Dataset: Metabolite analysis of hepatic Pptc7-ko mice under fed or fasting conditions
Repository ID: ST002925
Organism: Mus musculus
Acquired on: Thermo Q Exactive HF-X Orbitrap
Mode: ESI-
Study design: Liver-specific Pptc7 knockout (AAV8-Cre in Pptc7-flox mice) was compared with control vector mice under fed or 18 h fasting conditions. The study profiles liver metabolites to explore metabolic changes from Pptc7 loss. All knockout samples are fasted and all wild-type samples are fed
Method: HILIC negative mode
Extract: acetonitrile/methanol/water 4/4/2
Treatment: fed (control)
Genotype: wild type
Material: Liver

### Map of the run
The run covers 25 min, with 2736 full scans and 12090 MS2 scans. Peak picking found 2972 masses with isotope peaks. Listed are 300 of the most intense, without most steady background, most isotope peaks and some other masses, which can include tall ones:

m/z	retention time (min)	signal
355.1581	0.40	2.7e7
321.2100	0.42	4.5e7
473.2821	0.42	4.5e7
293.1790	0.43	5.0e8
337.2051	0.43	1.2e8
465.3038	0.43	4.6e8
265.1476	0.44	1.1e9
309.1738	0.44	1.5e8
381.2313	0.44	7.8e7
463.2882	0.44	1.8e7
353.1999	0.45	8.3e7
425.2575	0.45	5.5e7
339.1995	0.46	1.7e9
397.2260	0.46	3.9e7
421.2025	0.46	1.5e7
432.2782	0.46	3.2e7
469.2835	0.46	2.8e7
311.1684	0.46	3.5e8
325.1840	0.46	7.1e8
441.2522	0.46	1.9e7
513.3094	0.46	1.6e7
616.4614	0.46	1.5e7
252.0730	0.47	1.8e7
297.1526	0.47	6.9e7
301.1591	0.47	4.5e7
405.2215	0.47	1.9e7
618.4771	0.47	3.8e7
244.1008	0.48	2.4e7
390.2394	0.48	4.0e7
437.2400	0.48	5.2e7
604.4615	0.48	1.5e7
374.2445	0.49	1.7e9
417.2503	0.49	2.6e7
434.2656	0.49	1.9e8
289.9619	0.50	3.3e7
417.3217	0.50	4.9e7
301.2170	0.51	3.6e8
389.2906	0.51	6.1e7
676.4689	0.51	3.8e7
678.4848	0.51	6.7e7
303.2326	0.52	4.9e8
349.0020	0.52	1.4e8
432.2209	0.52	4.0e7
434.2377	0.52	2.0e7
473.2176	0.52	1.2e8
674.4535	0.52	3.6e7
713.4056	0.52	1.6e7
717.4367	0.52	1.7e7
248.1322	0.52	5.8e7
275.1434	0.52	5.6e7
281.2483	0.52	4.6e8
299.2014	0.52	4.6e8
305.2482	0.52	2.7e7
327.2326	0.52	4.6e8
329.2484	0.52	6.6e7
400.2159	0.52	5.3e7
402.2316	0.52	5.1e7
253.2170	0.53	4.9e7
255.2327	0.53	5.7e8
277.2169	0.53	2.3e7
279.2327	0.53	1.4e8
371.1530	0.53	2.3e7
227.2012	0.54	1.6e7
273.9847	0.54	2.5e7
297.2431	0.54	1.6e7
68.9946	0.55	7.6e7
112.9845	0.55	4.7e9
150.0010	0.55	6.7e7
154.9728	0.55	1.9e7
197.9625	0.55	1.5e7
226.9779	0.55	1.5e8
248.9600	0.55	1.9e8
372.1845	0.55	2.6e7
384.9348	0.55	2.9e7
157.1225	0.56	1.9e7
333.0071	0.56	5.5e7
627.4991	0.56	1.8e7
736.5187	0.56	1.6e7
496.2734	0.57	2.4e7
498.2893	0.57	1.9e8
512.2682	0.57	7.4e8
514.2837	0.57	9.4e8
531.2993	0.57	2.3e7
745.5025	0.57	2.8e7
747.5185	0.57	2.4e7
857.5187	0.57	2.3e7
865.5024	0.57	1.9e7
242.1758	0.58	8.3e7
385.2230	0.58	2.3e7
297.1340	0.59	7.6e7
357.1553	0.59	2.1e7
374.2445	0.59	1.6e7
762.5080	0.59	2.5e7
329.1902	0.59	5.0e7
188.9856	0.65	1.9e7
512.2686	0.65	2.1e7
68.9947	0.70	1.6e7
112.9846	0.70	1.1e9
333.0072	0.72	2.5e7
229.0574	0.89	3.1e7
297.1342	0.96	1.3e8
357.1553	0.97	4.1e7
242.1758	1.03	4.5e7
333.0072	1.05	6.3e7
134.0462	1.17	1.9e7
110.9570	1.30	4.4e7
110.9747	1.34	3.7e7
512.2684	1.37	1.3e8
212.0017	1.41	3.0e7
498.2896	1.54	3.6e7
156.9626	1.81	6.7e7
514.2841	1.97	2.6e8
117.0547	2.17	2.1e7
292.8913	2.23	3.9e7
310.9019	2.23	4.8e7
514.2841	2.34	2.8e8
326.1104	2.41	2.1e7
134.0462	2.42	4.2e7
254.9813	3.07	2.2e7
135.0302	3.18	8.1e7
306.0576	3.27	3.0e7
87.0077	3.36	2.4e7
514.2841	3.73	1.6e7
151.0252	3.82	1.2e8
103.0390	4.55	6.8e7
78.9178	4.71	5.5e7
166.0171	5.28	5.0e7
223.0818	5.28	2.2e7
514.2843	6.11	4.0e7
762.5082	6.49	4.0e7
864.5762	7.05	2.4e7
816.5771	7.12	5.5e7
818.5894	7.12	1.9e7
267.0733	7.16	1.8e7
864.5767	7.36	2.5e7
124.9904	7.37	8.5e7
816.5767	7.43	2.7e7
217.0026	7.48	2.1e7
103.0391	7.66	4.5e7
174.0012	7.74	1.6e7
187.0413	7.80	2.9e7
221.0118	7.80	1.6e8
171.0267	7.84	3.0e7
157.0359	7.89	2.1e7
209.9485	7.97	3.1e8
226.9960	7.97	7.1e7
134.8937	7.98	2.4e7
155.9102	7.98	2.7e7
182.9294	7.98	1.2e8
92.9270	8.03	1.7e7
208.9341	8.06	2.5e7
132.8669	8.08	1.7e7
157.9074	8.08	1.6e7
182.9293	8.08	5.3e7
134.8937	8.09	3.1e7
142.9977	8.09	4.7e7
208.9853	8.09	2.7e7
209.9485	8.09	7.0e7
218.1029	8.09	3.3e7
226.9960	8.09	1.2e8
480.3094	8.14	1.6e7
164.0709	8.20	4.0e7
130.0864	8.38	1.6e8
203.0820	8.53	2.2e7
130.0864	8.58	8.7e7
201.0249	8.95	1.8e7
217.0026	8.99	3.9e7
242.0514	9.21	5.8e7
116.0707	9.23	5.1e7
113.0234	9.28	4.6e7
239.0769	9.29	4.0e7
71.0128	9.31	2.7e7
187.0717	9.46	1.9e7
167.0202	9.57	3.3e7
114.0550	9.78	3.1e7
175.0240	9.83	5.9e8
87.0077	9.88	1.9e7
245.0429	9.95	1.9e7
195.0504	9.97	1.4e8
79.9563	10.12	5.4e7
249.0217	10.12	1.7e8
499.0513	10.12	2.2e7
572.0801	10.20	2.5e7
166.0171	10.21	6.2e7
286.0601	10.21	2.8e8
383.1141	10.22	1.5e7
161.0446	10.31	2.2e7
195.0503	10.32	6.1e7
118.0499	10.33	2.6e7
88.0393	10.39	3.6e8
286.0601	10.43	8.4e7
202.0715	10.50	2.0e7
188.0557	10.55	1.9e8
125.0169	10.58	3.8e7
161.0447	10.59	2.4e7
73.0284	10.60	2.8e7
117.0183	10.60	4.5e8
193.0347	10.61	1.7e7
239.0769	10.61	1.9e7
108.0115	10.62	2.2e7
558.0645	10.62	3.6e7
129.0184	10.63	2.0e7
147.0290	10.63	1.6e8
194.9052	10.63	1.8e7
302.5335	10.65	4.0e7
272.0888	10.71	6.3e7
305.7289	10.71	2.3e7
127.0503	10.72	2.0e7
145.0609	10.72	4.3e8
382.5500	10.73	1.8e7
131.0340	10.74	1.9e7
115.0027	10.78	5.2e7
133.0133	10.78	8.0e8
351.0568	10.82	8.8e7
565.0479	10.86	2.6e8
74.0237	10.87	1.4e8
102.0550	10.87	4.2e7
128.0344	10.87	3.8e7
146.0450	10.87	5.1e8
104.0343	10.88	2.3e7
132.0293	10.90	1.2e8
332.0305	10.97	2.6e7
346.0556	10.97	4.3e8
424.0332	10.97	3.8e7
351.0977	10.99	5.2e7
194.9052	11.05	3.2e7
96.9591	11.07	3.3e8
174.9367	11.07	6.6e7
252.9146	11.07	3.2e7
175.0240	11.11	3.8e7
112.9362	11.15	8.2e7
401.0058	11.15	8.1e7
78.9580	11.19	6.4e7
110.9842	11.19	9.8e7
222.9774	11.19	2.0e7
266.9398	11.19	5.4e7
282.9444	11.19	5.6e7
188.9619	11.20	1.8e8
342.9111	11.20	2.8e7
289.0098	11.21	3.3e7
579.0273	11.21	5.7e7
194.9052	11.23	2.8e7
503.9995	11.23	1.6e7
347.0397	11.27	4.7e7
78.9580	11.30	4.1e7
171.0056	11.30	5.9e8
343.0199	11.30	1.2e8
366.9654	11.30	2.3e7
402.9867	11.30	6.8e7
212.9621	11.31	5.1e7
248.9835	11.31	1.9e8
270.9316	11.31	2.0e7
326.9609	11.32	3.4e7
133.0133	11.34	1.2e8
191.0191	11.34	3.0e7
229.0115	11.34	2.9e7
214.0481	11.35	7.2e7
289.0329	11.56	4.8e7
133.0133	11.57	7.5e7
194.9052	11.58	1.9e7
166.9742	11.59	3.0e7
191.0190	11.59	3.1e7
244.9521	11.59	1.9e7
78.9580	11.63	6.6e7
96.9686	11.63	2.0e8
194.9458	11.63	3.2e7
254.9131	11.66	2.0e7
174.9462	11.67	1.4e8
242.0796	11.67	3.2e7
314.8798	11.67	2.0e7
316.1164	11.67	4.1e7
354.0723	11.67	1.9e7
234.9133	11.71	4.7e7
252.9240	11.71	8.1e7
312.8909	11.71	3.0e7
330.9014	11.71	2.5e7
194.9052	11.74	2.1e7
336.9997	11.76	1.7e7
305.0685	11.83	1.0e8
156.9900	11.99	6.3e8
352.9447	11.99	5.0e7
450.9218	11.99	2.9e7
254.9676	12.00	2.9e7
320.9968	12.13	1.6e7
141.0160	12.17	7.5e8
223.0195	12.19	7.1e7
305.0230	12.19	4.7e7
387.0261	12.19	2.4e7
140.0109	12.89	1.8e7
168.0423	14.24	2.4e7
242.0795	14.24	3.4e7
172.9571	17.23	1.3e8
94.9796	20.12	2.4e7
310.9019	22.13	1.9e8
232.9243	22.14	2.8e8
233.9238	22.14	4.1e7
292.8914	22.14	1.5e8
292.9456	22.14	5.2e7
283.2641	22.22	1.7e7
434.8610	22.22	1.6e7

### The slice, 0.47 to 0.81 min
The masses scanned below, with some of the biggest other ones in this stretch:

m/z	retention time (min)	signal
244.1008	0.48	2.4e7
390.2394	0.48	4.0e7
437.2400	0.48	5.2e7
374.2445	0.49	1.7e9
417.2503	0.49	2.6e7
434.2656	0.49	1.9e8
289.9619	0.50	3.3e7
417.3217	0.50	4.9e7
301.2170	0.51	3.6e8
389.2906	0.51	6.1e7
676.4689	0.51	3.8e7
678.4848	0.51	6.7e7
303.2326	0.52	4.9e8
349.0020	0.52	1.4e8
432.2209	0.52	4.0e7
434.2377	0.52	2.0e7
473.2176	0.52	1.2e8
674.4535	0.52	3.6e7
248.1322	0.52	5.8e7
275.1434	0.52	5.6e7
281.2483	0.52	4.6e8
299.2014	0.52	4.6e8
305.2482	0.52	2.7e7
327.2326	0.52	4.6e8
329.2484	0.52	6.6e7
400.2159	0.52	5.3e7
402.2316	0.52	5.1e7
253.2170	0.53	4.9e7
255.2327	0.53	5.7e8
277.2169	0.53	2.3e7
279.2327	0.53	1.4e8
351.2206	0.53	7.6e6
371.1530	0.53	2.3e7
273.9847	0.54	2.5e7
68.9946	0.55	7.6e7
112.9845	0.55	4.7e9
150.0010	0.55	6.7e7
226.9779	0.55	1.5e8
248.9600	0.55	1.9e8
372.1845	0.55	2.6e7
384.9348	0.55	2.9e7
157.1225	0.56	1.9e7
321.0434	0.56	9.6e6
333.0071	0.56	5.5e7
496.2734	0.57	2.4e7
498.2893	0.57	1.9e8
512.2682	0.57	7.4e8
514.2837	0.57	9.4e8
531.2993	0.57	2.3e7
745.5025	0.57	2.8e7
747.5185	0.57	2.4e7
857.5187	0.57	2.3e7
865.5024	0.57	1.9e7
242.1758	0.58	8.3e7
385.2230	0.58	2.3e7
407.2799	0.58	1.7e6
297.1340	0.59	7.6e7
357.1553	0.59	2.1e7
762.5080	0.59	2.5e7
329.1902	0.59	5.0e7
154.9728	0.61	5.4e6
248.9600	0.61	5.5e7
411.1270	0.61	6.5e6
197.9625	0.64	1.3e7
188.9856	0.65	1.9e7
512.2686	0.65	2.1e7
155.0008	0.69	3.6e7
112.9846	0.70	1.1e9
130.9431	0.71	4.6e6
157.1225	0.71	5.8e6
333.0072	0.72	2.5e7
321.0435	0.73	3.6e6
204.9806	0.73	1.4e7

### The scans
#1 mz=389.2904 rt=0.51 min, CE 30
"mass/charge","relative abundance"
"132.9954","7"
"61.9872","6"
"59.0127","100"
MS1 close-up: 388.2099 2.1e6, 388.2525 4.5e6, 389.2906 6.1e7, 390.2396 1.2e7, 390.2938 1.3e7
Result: Ion formula probably C21H41O6-.
Peaks:
59.0127 = C2H3O2-

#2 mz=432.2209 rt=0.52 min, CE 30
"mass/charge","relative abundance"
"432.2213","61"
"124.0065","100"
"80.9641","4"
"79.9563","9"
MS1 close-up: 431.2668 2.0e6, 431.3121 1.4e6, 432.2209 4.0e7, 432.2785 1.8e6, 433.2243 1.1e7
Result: Formula candidates: C24H34NO4S- 0.63. If right, neutral C24H35NO4S, [M-H]-. Assuming C24H34NO4S-: peaks explained: 124.0065 C2H6NO3S-, 80.9641 HO3S-. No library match.

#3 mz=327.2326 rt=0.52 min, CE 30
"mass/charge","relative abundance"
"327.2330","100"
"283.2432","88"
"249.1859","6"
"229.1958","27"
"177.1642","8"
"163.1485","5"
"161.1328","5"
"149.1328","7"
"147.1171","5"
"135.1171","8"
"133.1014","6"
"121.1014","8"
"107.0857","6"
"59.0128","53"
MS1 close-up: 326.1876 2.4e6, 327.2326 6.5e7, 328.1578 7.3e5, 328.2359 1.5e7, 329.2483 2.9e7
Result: Formula: undetermined. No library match.

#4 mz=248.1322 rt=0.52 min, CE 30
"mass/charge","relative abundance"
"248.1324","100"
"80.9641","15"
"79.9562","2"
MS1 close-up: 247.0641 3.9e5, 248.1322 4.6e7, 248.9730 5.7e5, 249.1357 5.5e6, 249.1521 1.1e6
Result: Ion C11H22NO3S-, likely [M-H]- of C11H23NO3S; structure open. Class: Organic sulfonic acids and derivatives.
Peaks:
248.1324 = precursor
80.9641 = HO3S-

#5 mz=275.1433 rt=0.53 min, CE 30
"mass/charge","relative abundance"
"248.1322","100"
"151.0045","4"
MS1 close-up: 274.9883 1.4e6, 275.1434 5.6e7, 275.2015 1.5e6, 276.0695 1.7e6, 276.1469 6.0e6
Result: Formula candidates: C12H23N2O3S- 0.83. If right, neutral C12H24N2O3S, [M-H]-. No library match.

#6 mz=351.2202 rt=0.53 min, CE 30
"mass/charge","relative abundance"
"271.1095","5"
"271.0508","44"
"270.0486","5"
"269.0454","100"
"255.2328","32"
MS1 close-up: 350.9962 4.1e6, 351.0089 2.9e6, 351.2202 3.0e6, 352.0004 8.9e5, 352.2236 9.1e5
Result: Ion formula probably C17H35O5S-. Another ion of the same compound would help confirm this. Much of the strong signal is not assigned to this ion. The spectrum may be mixed.

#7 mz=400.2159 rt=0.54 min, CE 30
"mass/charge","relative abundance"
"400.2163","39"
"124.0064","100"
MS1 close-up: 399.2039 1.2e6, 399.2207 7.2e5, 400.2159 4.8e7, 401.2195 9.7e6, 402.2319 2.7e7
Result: Ion formula probably C20H34NO5S-. Class: Fatty Acyls. A better scan would help confirm this.
Peaks:
400.2163 = precursor
124.0064 = C2H6NO3S-

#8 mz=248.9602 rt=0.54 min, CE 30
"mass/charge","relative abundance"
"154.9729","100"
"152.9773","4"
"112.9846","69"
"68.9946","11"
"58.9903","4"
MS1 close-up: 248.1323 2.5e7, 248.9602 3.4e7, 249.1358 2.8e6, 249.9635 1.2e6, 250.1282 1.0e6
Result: Reads as inorganic or metal-containing ion.

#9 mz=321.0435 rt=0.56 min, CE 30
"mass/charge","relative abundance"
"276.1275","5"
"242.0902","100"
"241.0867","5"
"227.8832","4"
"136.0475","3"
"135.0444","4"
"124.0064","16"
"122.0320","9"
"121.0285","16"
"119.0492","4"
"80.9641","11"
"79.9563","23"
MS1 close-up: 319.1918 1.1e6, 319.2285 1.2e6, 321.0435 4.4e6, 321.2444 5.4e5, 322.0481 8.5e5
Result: Ion C15H13O6S-, likely [M-H]- of C15H14O6S; structure open. Much of the strong signal is not assigned to this ion.

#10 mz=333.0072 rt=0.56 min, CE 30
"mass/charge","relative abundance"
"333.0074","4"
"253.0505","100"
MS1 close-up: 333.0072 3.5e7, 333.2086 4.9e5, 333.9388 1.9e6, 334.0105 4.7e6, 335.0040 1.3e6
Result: The ion is C15H9O7S-. A better scan would help confirm this.

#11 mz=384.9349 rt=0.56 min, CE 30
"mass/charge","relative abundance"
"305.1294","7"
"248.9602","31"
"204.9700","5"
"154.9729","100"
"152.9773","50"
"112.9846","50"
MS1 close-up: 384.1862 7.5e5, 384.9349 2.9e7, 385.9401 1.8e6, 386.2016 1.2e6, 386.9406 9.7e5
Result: Reads as inorganic or metal-containing ion.

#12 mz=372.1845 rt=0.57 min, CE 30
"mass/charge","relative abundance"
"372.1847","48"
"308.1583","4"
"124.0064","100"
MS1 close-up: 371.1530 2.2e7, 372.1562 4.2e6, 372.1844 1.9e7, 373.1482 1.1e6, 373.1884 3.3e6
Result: Formula candidates: C18H30NO5S- 0.33. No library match.

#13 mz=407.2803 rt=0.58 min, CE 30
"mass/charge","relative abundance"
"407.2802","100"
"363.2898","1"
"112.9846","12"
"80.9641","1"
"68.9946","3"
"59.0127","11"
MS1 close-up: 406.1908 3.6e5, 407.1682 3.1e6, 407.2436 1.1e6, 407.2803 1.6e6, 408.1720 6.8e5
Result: The ion is C24H39O5-. A better scan would help confirm this. The spectrum may be mixed.

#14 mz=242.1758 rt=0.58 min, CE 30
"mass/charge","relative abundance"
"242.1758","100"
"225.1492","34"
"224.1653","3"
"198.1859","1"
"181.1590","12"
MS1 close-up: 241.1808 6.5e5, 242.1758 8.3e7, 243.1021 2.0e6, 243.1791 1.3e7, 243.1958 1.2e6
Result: Ion C13H24NO3-, likely [M-H]- of C13H25NO3; structure open.
Peaks:
242.1758 = precursor
225.1492 = C13H21O3-
224.1653 = C13H22NO2-
198.1859 = C12H24NO-
181.1590 = C12H21O-
Candidates for C13H25NO3 [M-H]-, with the chance of each:
13-amino-13-oxotridecanoic acid, NC(=O)CCCCCCCCCCCC(=O)O (in silico), p=0.17
something else, p=0.83

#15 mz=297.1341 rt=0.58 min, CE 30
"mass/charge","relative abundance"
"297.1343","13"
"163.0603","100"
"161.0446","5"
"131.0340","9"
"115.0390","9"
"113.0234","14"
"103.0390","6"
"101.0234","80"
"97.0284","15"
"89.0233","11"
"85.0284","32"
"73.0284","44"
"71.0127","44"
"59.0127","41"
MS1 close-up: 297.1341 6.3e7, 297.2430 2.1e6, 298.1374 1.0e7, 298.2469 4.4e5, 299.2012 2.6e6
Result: The ion is C15H21O6-.
Peaks:
297.1343 = precursor
163.0603 = C6H11O5-
161.0446 = C6H9O5-
131.0340 = C5H7O4-
115.0390 = C5H7O3-
113.0234 = C5H5O3-
103.0390 = C4H7O3-
101.0234 = C4H5O3-
97.0284 = C5H5O2-
89.0233 = C3H5O3-
85.0284 = C4H5O2-
73.0284 = C3H5O2-
71.0127 = C3H3O2-
59.0127 = C2H3O2-

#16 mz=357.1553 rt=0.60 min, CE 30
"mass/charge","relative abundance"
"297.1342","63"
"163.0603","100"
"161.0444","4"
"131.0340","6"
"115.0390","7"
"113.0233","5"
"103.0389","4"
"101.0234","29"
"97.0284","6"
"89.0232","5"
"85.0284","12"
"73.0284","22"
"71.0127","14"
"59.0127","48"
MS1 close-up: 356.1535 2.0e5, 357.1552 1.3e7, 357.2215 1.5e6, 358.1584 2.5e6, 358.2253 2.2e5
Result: The ion is C17H25O8-.
Peaks:
163.0603 = C6H11O5-
131.0340 = C5H7O4-
115.0390 = C5H7O3-
113.0233 = C5H5O3-
103.0389 = C4H7O3-
101.0234 = C4H5O3-
97.0284 = C5H5O2-
89.0232 = C3H5O3-
85.0284 = C4H5O2-
73.0284 = C3H5O2-
71.0127 = C3H3O2-
59.0127 = C2H3O2-

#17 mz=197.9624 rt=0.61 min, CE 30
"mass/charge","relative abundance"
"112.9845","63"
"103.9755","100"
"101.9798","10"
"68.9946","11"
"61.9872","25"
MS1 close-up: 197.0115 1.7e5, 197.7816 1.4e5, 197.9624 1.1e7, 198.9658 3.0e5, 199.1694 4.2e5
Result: Reads as inorganic or metal-containing ion.

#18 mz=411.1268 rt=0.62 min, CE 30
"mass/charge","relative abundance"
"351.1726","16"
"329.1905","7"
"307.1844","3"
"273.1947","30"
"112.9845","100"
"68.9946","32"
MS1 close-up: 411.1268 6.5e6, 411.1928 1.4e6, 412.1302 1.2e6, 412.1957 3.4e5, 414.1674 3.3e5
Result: Ion C17H22F3O8-, likely [M+CF3COO]- of C15H22O6; structure open. Another ion of the same compound would help confirm this.
Peaks:
112.9845 = C2F3O2-
68.9946 = CF3-

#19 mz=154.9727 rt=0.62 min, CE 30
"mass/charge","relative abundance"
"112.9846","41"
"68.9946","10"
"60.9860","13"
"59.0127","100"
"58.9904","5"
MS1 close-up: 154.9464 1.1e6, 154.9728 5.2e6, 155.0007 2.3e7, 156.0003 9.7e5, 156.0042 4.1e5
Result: Probably not a sample metabolite as such: salt cluster ion, C2H5O4NaK-. The spectrum may be mixed.

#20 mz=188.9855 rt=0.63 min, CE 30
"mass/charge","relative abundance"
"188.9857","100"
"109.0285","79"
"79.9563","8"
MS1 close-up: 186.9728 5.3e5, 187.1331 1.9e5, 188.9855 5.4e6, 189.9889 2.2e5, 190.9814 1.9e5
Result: Ion C6H5O5S-, likely [M-H]- of C6H6O5S; structure open.
Peaks:
188.9857 = precursor
109.0285 = C6H5O2-
Candidates for C6H6O5S [M-H]-, with the chance of each:
Pyrocatechol sulfate, O=S(=O)(O)Oc1ccccc1O, p=0.33
Quinol sulfate, O=S(=O)(O)Oc1ccc(O)cc1, p=0.05
something else, p=0.62

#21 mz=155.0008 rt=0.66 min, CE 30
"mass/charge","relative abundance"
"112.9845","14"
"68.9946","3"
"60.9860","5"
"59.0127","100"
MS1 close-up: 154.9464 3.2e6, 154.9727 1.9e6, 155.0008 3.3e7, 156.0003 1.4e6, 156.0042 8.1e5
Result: Formula candidates: C3H7O5S- 0.61. If right, neutral C3H8O5S, [M-H]-. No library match.

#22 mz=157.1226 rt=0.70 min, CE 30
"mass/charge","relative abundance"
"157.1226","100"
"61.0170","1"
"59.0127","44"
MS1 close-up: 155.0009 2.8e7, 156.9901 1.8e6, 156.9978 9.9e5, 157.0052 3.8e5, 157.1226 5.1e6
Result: Ion C9H17O2-, likely [M-H]- of C9H18O2; structure open. A better scan would help confirm this.
Peaks:
157.1226 = precursor
59.0127 = C2H3O2-
Candidates for C9H18O2 [M-H]-, with the chance of each:
Heptyl acetate, CCCCCCCOC(C)=O, p=0.25
3,5,5-trimethyl-hexanoic acid, CC(CC(=O)O)CC(C)(C)C, p=0.06
something else, p=0.69

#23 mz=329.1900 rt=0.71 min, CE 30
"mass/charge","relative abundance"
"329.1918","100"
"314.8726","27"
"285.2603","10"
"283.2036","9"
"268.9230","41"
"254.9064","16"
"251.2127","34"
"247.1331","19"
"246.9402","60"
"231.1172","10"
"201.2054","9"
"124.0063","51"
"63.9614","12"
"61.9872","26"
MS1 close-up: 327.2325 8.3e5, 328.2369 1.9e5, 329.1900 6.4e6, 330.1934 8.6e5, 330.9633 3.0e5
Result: Formula: undetermined. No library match.

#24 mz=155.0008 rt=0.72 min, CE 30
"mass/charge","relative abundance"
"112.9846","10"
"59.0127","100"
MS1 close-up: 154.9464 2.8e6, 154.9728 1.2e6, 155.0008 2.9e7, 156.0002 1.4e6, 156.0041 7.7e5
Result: Formula candidates: C3H7O5S- 0.60. If right, neutral C3H8O5S, [M-H]-. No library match.

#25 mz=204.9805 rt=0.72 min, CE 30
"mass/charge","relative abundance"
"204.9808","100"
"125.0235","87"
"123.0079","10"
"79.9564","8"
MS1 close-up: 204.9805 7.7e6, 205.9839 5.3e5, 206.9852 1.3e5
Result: Ion C6H5O6S-, likely [M-H]- of C6H6O6S; structure open.
Peaks:
204.9808 = precursor
125.0235 = C6H5O3-
Candidates for C6H6O6S [M-H]-, with the chance of each:
Pyrogallol-2-O-sulfate, O=S(=O)(O)Oc1c(O)cccc1O, p=0.06
4-hydroxycatechol sulfate, O=S(=O)(O)Oc1cc(O)ccc1O, p=0.06
Pyrogallol-1-O-sulphate, O=S(=O)(O)Oc1cccc(O)c1O, p=0.04
(3,4-dihydroxyphenyl) hydrogen sulfate, O=S(=O)(O)Oc1ccc(O)c(O)c1 (in silico), p=0.04
something else, p=0.80

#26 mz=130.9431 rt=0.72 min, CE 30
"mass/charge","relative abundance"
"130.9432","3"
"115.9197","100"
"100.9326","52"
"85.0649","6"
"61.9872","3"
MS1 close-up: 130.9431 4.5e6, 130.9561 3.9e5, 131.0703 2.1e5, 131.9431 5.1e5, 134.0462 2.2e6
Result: Reads as inorganic or metal-containing ion.

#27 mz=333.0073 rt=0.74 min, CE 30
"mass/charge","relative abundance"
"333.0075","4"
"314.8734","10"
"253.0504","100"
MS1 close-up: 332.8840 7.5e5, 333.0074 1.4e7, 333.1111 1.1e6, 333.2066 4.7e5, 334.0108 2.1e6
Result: Ion C15H9O7S-, likely [M-H]- of C15H10O7S; structure open.

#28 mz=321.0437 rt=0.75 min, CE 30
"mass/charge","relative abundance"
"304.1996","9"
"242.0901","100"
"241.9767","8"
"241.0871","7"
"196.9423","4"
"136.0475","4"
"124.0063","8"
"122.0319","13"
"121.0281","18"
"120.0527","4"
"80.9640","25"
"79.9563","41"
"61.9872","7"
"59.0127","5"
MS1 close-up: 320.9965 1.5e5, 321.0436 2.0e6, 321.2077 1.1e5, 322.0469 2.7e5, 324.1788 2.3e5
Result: Ion C15H13O6S-, likely [M-H]- of C15H14O6S; structure open. Much of the strong signal is not assigned to this ion.

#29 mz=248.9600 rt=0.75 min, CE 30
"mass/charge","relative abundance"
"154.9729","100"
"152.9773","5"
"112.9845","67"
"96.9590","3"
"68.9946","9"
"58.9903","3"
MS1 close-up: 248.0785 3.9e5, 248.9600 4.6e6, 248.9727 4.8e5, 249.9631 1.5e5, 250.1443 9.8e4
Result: Reads as inorganic or metal-containing ion.

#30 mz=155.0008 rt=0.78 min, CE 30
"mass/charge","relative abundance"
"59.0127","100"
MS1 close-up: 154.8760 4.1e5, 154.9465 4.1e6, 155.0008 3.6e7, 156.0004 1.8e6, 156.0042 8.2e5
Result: Formula candidates: C3H7O5S- 0.58. If right, neutral C3H8O5S, [M-H]-. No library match.

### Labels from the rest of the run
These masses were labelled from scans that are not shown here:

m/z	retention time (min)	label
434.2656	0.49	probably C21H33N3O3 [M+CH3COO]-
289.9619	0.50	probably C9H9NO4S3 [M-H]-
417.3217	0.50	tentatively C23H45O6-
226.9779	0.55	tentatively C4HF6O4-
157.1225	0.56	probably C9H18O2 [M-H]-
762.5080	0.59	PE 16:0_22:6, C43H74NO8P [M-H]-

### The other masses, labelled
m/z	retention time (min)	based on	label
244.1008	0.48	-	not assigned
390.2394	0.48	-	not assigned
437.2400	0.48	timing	probably [M+NO3]- of the molecule that gives 434.2656 (C21H33N3O3)
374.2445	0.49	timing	probably [M-H]- of the molecule that gives 434.2656 (C21H33N3O3)
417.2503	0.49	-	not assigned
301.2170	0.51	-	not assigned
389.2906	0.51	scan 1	tentatively C21H41O6-
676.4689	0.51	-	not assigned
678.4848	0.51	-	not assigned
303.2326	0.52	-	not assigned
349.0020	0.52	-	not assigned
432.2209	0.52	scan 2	not assigned
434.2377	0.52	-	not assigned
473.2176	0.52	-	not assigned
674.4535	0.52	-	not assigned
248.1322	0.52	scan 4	probably C11H23NO3S [M-H]-
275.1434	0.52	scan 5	not assigned
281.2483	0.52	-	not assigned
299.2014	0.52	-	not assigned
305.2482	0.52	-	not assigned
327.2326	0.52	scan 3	not assigned
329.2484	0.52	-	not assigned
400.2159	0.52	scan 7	tentatively C20H34NO5S-
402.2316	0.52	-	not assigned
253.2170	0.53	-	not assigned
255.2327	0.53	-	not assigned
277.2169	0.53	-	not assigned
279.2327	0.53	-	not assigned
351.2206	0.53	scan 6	tentatively C17H35O5S- (the spectrum may be mixed)
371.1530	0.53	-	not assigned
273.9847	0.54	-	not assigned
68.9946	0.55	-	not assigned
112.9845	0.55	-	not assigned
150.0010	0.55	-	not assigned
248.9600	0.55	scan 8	probably an inorganic or metal-containing ion
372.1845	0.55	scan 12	not assigned
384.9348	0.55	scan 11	probably an inorganic or metal-containing ion
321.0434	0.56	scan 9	probably C15H14O6S [M-H]- (the spectrum may be mixed)
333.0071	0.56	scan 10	probably C15H9O7S-
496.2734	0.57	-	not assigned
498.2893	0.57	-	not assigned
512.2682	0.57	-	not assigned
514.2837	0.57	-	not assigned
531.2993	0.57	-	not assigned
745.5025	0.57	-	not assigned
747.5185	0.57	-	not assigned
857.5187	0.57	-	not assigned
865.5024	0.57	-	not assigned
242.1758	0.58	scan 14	probably C13H25NO3 [M-H]-
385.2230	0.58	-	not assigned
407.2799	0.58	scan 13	probably C24H39O5- (the spectrum may be mixed)
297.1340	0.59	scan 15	C15H21O6-
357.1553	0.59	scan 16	C17H25O8-
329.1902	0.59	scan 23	not assigned
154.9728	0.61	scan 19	probably a salt cluster ion
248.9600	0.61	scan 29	probably an inorganic or metal-containing ion
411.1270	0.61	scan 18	probably C15H22O6 [M+CF3COO]-
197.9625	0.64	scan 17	probably an inorganic or metal-containing ion
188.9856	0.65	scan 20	probably C6H6O5S [M-H]-
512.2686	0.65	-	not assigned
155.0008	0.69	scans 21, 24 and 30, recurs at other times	not assigned (perhaps background, or a peak's tail)
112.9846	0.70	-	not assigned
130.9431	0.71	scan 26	probably an inorganic or metal-containing ion
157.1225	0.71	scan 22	probably C9H18O2 [M-H]-
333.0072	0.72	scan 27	probably C15H10O7S [M-H]-
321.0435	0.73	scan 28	probably C15H14O6S [M-H]- (the spectrum may be mixed)
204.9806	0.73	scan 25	probably C6H6O6S [M-H]-

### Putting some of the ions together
- At 0.49 min, 3 masses probably come from one molecule, C21H33N3O3: 434.2656 [M+CH3COO]-, 374.2445 [M-H]- and 437.2400 [M+NO3]-.